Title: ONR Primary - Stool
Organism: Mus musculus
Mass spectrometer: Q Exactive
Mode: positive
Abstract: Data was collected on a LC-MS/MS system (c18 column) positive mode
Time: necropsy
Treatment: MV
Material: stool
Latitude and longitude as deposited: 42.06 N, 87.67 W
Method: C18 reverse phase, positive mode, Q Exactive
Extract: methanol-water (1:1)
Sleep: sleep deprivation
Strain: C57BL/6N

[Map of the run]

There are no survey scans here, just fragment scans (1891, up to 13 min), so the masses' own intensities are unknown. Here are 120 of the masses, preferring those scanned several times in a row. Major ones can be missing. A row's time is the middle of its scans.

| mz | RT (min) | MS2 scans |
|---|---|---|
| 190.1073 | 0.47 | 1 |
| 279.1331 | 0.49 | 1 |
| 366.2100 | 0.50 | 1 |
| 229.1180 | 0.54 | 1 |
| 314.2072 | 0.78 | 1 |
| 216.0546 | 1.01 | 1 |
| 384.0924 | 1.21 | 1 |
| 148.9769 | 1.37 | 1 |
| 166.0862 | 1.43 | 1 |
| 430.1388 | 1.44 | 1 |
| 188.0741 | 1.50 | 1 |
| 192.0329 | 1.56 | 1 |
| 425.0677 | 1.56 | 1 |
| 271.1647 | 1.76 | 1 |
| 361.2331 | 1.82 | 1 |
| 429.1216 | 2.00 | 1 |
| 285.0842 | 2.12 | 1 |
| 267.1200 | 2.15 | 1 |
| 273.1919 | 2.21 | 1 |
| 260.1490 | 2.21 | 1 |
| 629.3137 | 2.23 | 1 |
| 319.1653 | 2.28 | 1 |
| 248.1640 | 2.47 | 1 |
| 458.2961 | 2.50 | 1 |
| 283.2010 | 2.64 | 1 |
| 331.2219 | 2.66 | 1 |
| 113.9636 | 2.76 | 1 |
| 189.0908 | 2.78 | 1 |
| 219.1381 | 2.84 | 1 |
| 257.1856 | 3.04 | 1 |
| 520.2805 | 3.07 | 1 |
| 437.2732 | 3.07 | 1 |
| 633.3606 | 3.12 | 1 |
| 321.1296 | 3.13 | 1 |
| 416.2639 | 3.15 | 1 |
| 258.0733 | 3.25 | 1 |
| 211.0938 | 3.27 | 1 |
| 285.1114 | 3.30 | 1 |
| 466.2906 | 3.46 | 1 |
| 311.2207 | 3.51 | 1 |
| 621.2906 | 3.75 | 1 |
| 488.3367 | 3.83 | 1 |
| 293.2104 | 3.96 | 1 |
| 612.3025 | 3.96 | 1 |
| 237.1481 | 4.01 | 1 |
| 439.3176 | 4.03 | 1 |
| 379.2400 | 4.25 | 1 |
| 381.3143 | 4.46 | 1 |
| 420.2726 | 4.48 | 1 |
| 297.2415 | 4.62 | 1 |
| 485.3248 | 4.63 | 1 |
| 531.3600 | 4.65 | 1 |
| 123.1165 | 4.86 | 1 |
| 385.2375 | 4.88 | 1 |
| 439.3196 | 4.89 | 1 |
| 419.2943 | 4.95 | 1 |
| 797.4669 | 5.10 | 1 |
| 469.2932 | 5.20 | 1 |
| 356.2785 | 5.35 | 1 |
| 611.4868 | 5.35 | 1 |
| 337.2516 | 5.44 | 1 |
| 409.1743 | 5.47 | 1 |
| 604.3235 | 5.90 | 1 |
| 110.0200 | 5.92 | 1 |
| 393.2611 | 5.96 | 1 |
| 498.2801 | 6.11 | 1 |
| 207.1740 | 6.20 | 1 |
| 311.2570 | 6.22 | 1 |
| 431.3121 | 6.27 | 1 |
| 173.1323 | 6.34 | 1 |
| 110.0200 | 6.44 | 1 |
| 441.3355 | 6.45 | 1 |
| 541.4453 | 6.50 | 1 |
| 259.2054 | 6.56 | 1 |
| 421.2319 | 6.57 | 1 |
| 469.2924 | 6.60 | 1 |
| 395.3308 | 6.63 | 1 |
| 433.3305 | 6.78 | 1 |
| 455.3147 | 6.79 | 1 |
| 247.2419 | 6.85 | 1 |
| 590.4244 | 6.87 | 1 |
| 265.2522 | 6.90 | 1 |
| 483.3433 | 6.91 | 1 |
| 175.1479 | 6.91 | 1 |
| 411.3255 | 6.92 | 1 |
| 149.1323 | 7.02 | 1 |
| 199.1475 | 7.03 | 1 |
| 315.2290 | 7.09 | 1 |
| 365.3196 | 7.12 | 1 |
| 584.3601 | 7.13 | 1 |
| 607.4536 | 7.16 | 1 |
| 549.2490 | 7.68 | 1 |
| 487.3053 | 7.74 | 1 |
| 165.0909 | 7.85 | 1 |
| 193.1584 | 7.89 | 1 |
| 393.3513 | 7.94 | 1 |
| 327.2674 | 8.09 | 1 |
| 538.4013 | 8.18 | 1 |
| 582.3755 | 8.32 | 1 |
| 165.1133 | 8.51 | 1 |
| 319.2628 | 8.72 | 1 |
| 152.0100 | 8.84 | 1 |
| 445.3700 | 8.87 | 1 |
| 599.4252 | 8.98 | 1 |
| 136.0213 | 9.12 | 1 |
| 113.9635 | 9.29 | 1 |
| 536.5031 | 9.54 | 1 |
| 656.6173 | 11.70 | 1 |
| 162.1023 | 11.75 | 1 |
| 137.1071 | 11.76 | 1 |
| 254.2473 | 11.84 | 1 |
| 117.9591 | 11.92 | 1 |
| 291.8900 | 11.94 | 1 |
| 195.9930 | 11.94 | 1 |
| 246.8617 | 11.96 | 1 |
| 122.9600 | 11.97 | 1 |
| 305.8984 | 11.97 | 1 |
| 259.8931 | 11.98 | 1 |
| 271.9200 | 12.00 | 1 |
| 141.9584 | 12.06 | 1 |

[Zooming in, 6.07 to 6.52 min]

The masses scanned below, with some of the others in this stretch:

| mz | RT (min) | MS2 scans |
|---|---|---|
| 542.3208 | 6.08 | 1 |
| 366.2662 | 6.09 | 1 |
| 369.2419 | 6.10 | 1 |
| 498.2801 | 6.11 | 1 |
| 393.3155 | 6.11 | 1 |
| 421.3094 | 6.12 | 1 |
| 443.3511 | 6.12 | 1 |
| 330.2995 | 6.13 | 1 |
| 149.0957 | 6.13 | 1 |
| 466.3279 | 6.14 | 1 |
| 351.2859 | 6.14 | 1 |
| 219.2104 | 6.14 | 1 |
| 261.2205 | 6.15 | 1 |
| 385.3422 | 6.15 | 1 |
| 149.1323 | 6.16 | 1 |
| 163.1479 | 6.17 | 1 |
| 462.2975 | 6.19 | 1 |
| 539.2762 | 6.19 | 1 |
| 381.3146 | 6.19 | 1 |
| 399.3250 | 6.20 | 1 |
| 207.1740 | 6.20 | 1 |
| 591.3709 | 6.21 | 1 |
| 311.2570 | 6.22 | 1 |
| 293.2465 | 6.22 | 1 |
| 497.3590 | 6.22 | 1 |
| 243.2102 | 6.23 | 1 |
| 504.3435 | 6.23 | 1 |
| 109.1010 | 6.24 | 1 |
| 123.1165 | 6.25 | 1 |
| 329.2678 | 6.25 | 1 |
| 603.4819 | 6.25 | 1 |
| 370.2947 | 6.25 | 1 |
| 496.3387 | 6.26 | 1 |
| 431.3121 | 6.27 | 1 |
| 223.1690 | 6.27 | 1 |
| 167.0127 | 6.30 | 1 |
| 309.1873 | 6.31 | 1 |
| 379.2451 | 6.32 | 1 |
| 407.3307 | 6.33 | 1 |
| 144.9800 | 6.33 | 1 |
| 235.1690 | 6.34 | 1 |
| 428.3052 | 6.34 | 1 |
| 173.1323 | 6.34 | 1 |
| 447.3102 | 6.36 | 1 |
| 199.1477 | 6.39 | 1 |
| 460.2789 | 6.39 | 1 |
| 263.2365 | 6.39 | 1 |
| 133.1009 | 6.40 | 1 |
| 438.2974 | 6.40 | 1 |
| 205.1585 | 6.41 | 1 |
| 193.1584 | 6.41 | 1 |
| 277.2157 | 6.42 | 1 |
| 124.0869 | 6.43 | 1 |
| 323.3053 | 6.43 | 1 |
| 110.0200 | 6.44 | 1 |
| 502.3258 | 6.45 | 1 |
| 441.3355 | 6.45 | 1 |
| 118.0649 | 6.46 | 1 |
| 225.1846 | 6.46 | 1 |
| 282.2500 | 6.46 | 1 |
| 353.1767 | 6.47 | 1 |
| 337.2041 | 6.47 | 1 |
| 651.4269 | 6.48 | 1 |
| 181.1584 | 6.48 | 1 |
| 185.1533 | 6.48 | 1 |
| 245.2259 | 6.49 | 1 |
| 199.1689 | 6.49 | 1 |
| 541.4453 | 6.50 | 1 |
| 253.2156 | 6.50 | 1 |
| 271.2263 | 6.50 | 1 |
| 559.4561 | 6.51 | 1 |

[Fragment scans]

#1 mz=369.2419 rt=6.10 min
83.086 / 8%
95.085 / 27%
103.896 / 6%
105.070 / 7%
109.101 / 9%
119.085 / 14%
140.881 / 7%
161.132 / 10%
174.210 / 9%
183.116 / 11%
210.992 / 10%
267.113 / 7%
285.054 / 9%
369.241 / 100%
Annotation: C24H33O3+; most likely C24H32O3 as [M+H]+. No structure assigned.
Chance of each structure for C24H32O3 [M+H]+:
- 3-(8-cyclohexyloctyl)-4-hydroxynaphthalene-1,2-dione, O=C1C(=O)c2ccccc2C(O)=C1CCCCCCCCC1CCCCC1 (0.32)
- CC12CCC(C3=CCCC3)CC1=CC(=O)C1C2CCC2(C)C(O)C(=O)CC12 (0.07)
- CC(C)=CCCC(C)=CCCC(C)=CCOC1=CCC2C=CC(=O)OC2=C1 (0.05)
- not listed (0.56)
Peaks:
- 369.241 C24H33O3+ (precursor)
- 183.116 C14H15+ (C10H18O3 lost)
- 161.132 C12H17+
- 119.085 C9H11+
- 109.101 C8H13+
- 105.070 C8H9+
- 95.085 C7H11+
- 83.086 C6H11+

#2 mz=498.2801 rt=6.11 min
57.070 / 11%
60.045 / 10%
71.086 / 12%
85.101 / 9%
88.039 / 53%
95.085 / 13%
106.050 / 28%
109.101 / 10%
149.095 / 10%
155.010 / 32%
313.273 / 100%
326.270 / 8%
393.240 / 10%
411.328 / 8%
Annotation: A weak lead: LPS 16:0, C22H44NO9P, [M+H]+.
Peaks:
- 393.240 C19H38O6P+ (C3H7NO3 lost)
- 326.270 C19H36NO3+ (C3H9O6P lost)
- 313.273 C19H37O3+ (C3H8NO6P lost)
- 155.010 C3H8O5P+
- 149.095 C10H13O+
- 109.101 C8H13+
- 106.050 C3H8NO3+
- 95.085 C7H11+
- 88.039 C3H6NO2+
- 85.101 C6H13+
- 71.086 C5H11+
- 60.045 C2H6NO+
- 57.070 C4H9+

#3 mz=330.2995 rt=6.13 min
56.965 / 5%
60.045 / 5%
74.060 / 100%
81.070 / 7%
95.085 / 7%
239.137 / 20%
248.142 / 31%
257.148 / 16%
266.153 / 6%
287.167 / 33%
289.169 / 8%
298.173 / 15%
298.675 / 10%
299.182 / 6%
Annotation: Tentative composition C19H40NO3+. Some main peaks are unassigned, so the spectrum may be mixed.

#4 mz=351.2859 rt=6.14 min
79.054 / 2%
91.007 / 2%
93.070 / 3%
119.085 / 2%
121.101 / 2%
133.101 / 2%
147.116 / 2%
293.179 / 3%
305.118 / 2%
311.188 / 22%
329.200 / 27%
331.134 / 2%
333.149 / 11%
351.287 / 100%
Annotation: Tentative composition C20H40NaO3+. A better scan would help confirm this.

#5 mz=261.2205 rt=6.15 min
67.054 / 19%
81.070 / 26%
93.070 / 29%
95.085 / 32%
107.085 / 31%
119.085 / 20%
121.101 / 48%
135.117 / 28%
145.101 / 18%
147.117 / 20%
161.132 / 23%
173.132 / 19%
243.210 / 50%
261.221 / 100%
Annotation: A weak lead: FA 18:3, C18H30O2, [M+H-H2O]+.
Peaks:
- 261.221 C18H29O+ (precursor)
- 243.210 C18H27+ (H2O lost)
- 173.132 C13H17+ (C5H12O lost)
- 161.132 C12H17+ (C6H12O lost)
- 147.117 C11H15+ (C7H14O lost)
- 145.101 C11H13+ (C7H16O lost)
- 135.117 C10H15+ (C8H14O lost)
- 121.101 C9H13+ (C9H16O lost)
- 119.085 C9H11+ (C9H18O lost)
- 107.085 C8H11+ (C10H18O lost)
- 95.085 C7H11+ (C11H18O lost)
- 93.070 C7H9+ (C11H20O lost)
- 81.070 C6H9+ (C12H20O lost)
- 67.054 C5H7+ (C13H22O lost)

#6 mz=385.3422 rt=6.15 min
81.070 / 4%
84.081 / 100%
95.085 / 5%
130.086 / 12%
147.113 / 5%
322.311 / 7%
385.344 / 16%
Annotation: C22H45N2O3+; most likely C22H44N2O3 as [M+H]+. No structure assigned. Class: Carboxylic acids and derivatives.
Chance of each structure for C22H44N2O3 [M+H]+:
- 2-amino-6-(hexadecanoylamino)hexanoic acid, CCCCCCCCCCCCCCCC(=O)NCCCCC(N)C(=O)O (0.18)
- Lys-C16:0, CCCCCCCCCCCCCCCC(=O)NC(CCCCN)C(=O)O (0.12)
- not listed (0.70)
Peaks:
- 385.344 C22H45N2O3+ (precursor)
- 322.311 C21H40NO+ (CH5NO2 lost)
- 147.113 C6H15N2O2+
- 130.086 C6H12NO2+
- 95.085 C7H11+
- 84.081 C5H10N+
- 81.070 C6H9+

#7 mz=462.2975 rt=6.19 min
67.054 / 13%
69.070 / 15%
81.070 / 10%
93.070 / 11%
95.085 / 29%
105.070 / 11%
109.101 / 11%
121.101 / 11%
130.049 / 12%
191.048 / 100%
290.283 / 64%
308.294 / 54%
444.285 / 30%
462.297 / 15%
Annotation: Tentative composition C23H45NO6P+. Class: Glycerophospholipids.
Peaks:
- 462.297 C23H45NO6P+ (precursor)
- 444.285 C23H43NO5P+ (H2O lost)
- 308.294 C20H38NO+ (C3H7O5P lost)
- 290.283 C20H36N+ (C3H9O6P lost)
- 130.049 C5H8NO3+
- 121.101 C9H13+
- 109.101 C8H13+
- 105.070 C8H9+
- 95.085 C7H11+
- 93.070 C7H9+
- 81.070 C6H9+
- 69.070 C5H9+
- 67.054 C5H7+

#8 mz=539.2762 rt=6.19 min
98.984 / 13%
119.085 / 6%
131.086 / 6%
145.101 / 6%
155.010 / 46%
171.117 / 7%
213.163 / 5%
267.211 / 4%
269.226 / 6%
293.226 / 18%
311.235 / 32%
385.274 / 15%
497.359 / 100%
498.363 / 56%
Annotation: Low-mass fragments fit 171.117 C13H15+, 145.101 C11H13+, 131.086 C10H11+, 119.085 C9H11+.

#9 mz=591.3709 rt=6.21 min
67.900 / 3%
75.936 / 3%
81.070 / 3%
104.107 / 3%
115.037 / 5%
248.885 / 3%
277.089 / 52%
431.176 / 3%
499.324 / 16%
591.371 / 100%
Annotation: Low-mass fragments fit 104.107 C5H14NO+, 81.070 C6H9+.

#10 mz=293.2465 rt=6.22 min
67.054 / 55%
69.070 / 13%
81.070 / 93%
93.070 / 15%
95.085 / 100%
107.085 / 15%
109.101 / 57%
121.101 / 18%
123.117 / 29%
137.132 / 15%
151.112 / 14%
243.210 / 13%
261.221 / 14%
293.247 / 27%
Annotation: A weak lead: FA 18:3 methyl ester, C19H32O2, [M+H]+.
Peaks:
- 293.247 C19H33O2+ (precursor)
- 261.221 C18H29O+ (CH4O lost)
- 243.210 C18H27+
- 151.112 C10H15O+ (C9H18O lost)
- 137.132 C10H17+ (C9H16O2 lost)
- 123.117 C9H15+ (C10H18O2 lost)
- 121.101 C9H13+ (C10H20O2 lost)
- 109.101 C8H13+ (C11H20O2 lost)
- 107.085 C8H11+ (C11H22O2 lost)
- 95.085 C7H11+ (C12H22O2 lost)
- 93.070 C7H9+
- 81.070 C6H9+
- 69.070 C5H9+
- 67.054 C5H7+

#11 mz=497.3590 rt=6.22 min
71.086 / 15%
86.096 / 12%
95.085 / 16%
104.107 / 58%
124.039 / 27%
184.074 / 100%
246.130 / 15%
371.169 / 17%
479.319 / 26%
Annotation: Low-mass fragments fit 124.039 C6H6NO2+, 104.107 C5H14NO+, 95.085 C7H11+, 86.096 C5H12N+, 71.086 C5H11+. Possible markers: 104.107 (choline).

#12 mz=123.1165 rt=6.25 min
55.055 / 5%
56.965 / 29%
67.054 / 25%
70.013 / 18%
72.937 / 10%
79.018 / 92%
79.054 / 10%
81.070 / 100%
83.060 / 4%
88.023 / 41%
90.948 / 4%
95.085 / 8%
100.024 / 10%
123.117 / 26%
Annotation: Composition C9H15+; not identified further. Some main peaks are unassigned, so the spectrum may be mixed.

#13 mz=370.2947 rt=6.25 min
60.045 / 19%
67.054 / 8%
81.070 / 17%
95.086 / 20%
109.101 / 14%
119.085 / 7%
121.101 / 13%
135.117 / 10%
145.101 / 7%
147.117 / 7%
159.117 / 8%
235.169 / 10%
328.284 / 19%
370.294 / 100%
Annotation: Tentative composition C21H40NO4+.
Peaks:
- 370.294 C21H40NO4+ (precursor)
- 328.284 C19H38NO3+ (C2H2O lost)
- 159.117 C12H15+
- 147.117 C11H15+
- 145.101 C11H13+
- 135.117 C10H15+
- 121.101 C9H13+
- 119.085 C9H11+
- 109.101 C8H13+
- 95.086 C7H11+
- 81.070 C6H9+
- 67.054 C5H7+
- 60.045 C2H6NO+

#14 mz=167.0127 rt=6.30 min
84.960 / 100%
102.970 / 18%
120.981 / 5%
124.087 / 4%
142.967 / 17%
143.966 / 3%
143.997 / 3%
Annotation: Likely inorganic or metal-containing ion.

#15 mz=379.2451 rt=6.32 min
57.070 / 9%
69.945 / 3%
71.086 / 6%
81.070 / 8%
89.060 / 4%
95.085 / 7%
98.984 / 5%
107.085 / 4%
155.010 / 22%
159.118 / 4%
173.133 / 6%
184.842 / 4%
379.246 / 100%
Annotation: Tentative composition C20H36NaO5+. Another ion of the same compound would help confirm this.
Peaks:
- 379.246 C20H36NaO5+ (precursor)
- 173.133 C13H17+
- 159.118 C12H15+
- 107.085 C8H11+
- 95.085 C7H11+
- 81.070 C6H9+
- 71.086 C5H11+
- 57.070 C4H9+

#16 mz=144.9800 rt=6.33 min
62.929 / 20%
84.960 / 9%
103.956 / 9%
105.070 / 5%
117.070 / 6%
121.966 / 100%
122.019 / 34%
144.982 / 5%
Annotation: Likely inorganic or metal-containing ion.

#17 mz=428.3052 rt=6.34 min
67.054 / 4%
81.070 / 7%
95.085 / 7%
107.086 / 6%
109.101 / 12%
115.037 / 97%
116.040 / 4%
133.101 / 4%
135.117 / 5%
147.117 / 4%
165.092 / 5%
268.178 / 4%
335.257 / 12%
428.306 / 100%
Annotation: Low-mass fragments fit 135.117 C10H15+, 109.101 C8H13+, 107.086 C8H11+, 95.085 C7H11+, 81.070 C6H9+.

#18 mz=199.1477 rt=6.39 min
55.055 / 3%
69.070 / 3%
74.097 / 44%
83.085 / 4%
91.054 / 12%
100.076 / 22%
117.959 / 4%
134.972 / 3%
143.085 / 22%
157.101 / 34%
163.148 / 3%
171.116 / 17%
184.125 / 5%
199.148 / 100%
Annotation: Tentative composition C15H19+.
Peaks:
- 199.148 C15H19+ (precursor)
- 184.125 C14H16+•
- 171.116 C13H15+ (C2H4 lost)
- 157.101 C12H13+ (C3H6 lost)
- 143.085 C11H11+ (C4H8 lost)
- 91.054 C7H7+ (C8H12 lost)
- 83.085 C6H11+ (C9H8 lost)
- 69.070 C5H9+ (C10H10 lost)
- 55.055 C4H7+ (C11H12 lost)

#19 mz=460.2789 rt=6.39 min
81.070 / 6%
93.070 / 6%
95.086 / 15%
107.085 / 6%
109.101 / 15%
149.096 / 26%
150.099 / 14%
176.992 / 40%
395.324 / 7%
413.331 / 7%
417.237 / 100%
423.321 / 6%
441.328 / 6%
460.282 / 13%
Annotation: C21H44NNaO6P+; most likely C21H44NO6P as [M+Na]+. No structure assigned.
Peaks:
- 460.282 C21H44NNaO6P+ (precursor)
- 417.237 C19H39NaO6P+ (C2H5N lost)
- 176.992 C3H7NaO5P+
- 149.096 C10H13O+
- 109.101 C8H13+
- 107.085 C8H11+
- 95.086 C7H11+
- 93.070 C7H9+
- 81.070 C6H9+

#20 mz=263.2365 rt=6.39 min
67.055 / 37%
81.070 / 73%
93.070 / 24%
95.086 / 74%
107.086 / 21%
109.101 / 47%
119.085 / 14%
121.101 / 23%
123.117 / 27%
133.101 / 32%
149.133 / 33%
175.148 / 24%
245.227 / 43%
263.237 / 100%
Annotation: Composition C18H31O+; not identified further. Class: Fatty Acyls.
Peaks:
- 263.237 C18H31O+ (precursor)
- 245.227 C18H29+ (H2O lost)
- 175.148 C13H19+ (C5H12O lost)
- 149.133 C11H17+ (C7H14O lost)
- 133.101 C10H13+ (C8H18O lost)
- 123.117 C9H15+ (C9H16O lost)
- 121.101 C9H13+ (C9H18O lost)
- 119.085 C9H11+ (C9H20O lost)
- 109.101 C8H13+ (C10H18O lost)
- 107.086 C8H11+ (C10H20O lost)
- 95.086 C7H11+ (C11H20O lost)
- 93.070 C7H9+ (C11H22O lost)
- 81.070 C6H9+ (C12H22O lost)
- 67.055 C5H7+ (C13H24O lost)

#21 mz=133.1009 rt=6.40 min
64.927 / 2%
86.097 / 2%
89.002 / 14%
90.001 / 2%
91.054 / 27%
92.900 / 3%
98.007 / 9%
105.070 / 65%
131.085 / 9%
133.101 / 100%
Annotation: Composition C10H13+; not identified further. A better scan would help confirm this.
Peaks:
- 133.101 C10H13+ (precursor)
- 105.070 C8H9+ (C2H4 lost)
- 91.054 C7H7+ (C3H6 lost)

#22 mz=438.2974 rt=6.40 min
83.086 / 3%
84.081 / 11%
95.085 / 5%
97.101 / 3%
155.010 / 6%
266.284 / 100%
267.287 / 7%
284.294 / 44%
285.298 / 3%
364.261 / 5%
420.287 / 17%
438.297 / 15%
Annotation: Elutes with scan 19, and together they fit one molecule, C21H44NO6P, as [M+Na]+ there and [M+H]+ here. C21H44NO6P, [M+H]+: LPE O-16:1 or an isomer (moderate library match). Double-bond position and branching are not determined. Belongs to ether lysophosphatidylethanolamine.
Peaks:
- 438.297 C21H45NO6P+ (precursor)
- 420.287 C21H43NO5P+ (H2O lost)
- 364.261 C18H39NO4P+ (C3H6O2 lost)
- 284.294 C18H38NO+ (C3H7O5P lost)
- 266.284 C18H36N+ (C3H9O6P lost)
- 155.010 C3H8O5P+
- 97.101 C7H13+
- 95.085 C7H11+
- 84.081 C5H10N+
- 83.086 C6H11+

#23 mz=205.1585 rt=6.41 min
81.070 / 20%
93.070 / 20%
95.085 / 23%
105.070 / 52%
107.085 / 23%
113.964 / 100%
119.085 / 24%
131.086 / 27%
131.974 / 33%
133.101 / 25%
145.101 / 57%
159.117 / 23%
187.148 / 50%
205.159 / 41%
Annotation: Composition C14H21O+; not identified further.
Peaks:
- 205.159 C14H21O+ (precursor)
- 187.148 C14H19+ (H2O lost)
- 159.117 C12H15+ (C2H6O lost)
- 145.101 C11H13+ (C3H8O lost)
- 133.101 C10H13+ (C4H8O lost)
- 131.086 C10H11+ (C4H10O lost)
- 119.085 C9H11+ (C5H10O lost)
- 107.085 C8H11+ (C6H10O lost)
- 105.070 C8H9+ (C6H12O lost)
- 95.085 C7H11+ (C7H10O lost)
- 93.070 C7H9+ (C7H12O lost)
- 81.070 C6H9+ (C8H12O lost)

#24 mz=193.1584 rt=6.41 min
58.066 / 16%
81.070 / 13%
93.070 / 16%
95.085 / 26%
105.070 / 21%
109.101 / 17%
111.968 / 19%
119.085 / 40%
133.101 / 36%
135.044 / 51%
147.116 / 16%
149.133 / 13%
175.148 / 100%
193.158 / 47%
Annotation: C13H21O+; most likely C13H20O as [M+H]+. No structure assigned.
Peaks:
- 193.158 C13H21O+ (precursor)
- 175.148 C13H19+ (H2O lost)
- 149.133 C11H17+ (C2H4O lost)
- 147.116 C11H15+ (C2H6O lost)
- 133.101 C10H13+ (C3H8O lost)
- 119.085 C9H11+ (C4H10O lost)
- 109.101 C8H13+ (C5H8O lost)
- 105.070 C8H9+ (C5H12O lost)
- 95.085 C7H11+ (C6H10O lost)
- 93.070 C7H9+ (C6H12O lost)
- 81.070 C6H9+ (C7H12O lost)

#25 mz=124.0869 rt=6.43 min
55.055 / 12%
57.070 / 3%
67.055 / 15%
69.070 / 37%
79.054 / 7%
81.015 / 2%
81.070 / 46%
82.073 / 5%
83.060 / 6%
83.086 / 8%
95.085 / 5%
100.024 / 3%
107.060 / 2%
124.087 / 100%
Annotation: C6H10N3+; most likely C6H9N3 as [M+H]+. No structure assigned.

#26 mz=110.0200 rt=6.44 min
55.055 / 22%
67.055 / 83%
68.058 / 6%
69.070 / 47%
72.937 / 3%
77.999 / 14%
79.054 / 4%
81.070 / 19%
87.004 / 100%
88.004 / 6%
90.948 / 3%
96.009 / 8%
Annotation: No confident match or formula.

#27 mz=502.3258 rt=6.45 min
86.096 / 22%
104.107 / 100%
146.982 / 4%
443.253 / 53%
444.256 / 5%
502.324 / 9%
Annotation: C24H50NNaO6P+; most likely C24H50NO6P as [M+Na]+. No structure assigned. Class: Glycerophospholipids.
Peaks:
- 502.324 C24H50NNaO6P+ (precursor)
- 443.253 C21H41NaO6P+ (C3H9N lost)
- 146.982 C2H5NaO4P+
- 104.107 C5H14NO+
- 86.096 C5H12N+

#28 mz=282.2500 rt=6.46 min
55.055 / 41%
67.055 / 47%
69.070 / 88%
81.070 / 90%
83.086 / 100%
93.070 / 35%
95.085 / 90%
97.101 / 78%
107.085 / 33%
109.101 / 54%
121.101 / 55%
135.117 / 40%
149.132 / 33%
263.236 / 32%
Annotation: Low-mass fragments fit 81.070 C6H9+, 69.070 C5H9+, 67.055 C5H7+, 55.055 C4H7+.

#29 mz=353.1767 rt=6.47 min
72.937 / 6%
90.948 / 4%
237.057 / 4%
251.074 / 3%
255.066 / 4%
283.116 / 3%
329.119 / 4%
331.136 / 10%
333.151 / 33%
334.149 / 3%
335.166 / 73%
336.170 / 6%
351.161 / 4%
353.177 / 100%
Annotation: Composition C20H22FN4O+; not identified further. A better scan would help confirm this.
Peaks:
- 353.177 C20H22FN4O+ (precursor)
- 335.166 C20H20FN4+ (H2O lost)
- 237.057 C13H6FN4+ (C7H16O lost)

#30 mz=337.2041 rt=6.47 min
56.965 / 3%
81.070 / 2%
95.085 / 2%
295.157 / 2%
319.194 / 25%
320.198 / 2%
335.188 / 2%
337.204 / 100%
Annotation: Tentative formulas, best first: C16H33O5S+ 0.17. Losses from the precursor: H2O to 319.194. Low-mass fragments fit 95.085 C7H11+, 81.070 C6H9+.

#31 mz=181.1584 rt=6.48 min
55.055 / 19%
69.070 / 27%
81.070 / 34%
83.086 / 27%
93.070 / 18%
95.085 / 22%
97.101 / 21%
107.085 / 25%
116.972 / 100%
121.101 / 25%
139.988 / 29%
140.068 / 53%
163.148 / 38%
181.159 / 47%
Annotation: Composition C12H21O+; not identified further.
Peaks:
- 181.159 C12H21O+ (precursor)
- 163.148 C12H19+ (H2O lost)
- 121.101 C9H13+ (C3H8O lost)
- 107.085 C8H11+ (C4H10O lost)
- 97.101 C7H13+ (C5H8O lost)
- 95.085 C7H11+ (C5H10O lost)
- 93.070 C7H9+ (C5H12O lost)
- 83.086 C6H11+ (C6H10O lost)
- 81.070 C6H9+ (C6H12O lost)
- 69.070 C5H9+ (C7H12O lost)
- 55.055 C4H7+ (C8H14O lost)

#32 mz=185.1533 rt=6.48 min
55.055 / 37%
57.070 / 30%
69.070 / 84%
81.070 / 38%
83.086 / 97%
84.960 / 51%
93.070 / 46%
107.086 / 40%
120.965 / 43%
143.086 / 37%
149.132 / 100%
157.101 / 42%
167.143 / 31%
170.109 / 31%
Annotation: [M+H]+ of C11H20O2; probably delta-Undecalactone, CCCCCCC1CCCC(=O)O1 or a near isomer.
Chance of each structure:
- delta-Undecalactone, CCCCCCC1CCCC(=O)O1 as [M+H]+ (0.30)
- 11-hydroxyundecanoic acid, O=C(O)CCCCCCCCCCO as [M+H-H2O]+ (0.06)
- CCCCCCC1(C)CCC(=O)O1 as [M+H]+ (0.04)
- not listed (0.60)
Peaks:
- 167.143 C11H19O+ (H2O lost)
- 149.132 C11H17+ (2 H2O lost)
- 107.086 C8H11+
- 93.070 C7H9+
- 83.086 C6H11+ (C5H10O2 lost)
- 81.070 C6H9+ (C5H12O2 lost)
- 69.070 C5H9+ (C6H12O2 lost)
- 57.070 C4H9+ (C7H12O2 lost)
- 55.055 C4H7+ (C7H14O2 lost)

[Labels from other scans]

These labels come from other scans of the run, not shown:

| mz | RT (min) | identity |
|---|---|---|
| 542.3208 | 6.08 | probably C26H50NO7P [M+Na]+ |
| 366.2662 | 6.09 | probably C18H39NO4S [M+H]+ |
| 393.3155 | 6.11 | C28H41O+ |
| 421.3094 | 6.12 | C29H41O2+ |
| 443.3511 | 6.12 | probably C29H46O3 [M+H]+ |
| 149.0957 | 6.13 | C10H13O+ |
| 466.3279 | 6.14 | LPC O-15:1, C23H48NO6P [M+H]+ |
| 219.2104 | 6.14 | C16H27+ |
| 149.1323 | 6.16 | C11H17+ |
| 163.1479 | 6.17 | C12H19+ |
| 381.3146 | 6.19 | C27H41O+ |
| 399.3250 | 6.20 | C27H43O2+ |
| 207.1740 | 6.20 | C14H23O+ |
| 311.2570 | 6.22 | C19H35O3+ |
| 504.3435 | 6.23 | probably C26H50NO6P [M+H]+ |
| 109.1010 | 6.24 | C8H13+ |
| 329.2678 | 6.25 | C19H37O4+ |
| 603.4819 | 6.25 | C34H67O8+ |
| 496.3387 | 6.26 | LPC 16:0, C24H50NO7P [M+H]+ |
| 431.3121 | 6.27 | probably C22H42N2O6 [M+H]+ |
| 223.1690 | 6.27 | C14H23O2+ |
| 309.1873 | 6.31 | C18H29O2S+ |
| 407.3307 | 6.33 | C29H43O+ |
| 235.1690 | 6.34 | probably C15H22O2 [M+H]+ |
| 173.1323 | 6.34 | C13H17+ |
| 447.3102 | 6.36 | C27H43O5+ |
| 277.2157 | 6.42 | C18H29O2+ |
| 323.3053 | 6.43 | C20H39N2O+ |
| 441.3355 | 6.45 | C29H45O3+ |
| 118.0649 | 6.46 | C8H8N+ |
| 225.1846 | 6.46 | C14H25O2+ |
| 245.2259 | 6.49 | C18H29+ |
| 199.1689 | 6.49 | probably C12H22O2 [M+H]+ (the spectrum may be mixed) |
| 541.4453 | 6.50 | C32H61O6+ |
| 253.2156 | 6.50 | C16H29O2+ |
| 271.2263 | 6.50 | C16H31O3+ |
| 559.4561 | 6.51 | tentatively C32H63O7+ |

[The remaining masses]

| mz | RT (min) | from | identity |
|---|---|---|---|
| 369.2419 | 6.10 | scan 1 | probably C24H32O3 [M+H]+ |
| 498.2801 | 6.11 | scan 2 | tentatively LPS 16:0, C22H44NO9P [M+H]+ |
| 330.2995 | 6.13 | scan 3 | tentatively C19H40NO3+ (the spectrum may be mixed) |
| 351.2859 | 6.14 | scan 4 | tentatively C20H40NaO3+ |
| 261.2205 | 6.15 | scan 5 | tentatively FA 18:3, C18H30O2 [M+H-H2O]+ |
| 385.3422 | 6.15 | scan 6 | probably C22H44N2O3 [M+H]+ |
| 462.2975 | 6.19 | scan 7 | tentatively C23H45NO6P+ |
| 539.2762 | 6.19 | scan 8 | unassigned |
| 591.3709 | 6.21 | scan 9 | unassigned |
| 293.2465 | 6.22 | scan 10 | tentatively FA 18:3 methyl ester, C19H32O2 [M+H]+ |
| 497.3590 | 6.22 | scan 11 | unassigned |
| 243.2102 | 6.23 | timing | probably [M+H-2H2O]+ of the molecule that gives 261.2205 (tentatively FA 18:3) |
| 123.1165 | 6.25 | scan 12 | probably C9H15+ (the spectrum may be mixed) |
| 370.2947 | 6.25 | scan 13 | tentatively C21H40NO4+ |
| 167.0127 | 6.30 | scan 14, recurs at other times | probably an inorganic or metal-containing ion (perhaps background, or a peak's tail) |
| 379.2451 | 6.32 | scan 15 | tentatively C20H36NaO5+ |
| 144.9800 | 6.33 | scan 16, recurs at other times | probably an inorganic or metal-containing ion (perhaps background, or a peak's tail) |
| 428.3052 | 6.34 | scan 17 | unassigned |
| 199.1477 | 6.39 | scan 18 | tentatively C15H19+ |
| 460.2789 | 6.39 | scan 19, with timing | probably [M+Na]+ of the molecule that gives 438.2974 (tentatively LPE O-16:1 or an isomer) |
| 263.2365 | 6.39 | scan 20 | C18H31O+ |
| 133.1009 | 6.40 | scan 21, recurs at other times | probably C10H13+ (perhaps background, or a peak's tail) |
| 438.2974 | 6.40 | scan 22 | tentatively LPE O-16:1 or an isomer, C21H44NO6P [M+H]+ |
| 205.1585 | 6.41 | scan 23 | C14H21O+ |
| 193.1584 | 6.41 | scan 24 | probably C13H20O [M+H]+ |
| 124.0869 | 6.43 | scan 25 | probably C6H9N3 [M+H]+ |
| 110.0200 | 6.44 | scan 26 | unassigned |
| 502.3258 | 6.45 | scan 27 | probably C24H50NO6P [M+Na]+ |
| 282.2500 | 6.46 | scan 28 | unassigned |
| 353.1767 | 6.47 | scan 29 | probably C20H22FN4O+ |
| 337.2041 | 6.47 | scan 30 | unassigned |
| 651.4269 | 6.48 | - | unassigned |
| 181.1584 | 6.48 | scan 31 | C12H21O+ |
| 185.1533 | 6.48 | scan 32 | likely delta-Undecalactone or an isomer, C11H20O2 [M+H]+ |

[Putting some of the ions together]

- At 6.15 min, 2 masses probably come from one molecule, tentatively FA 18:3 (C18H30O2): 261.2205 [M+H-H2O]+ and 243.2102 [M+H-2H2O]+.
- At 6.40 min, 2 masses probably come from one molecule, tentatively LPE O-16:1 or an isomer (C21H44NO6P): 438.2974 [M+H]+ and 460.2789 [M+Na]+.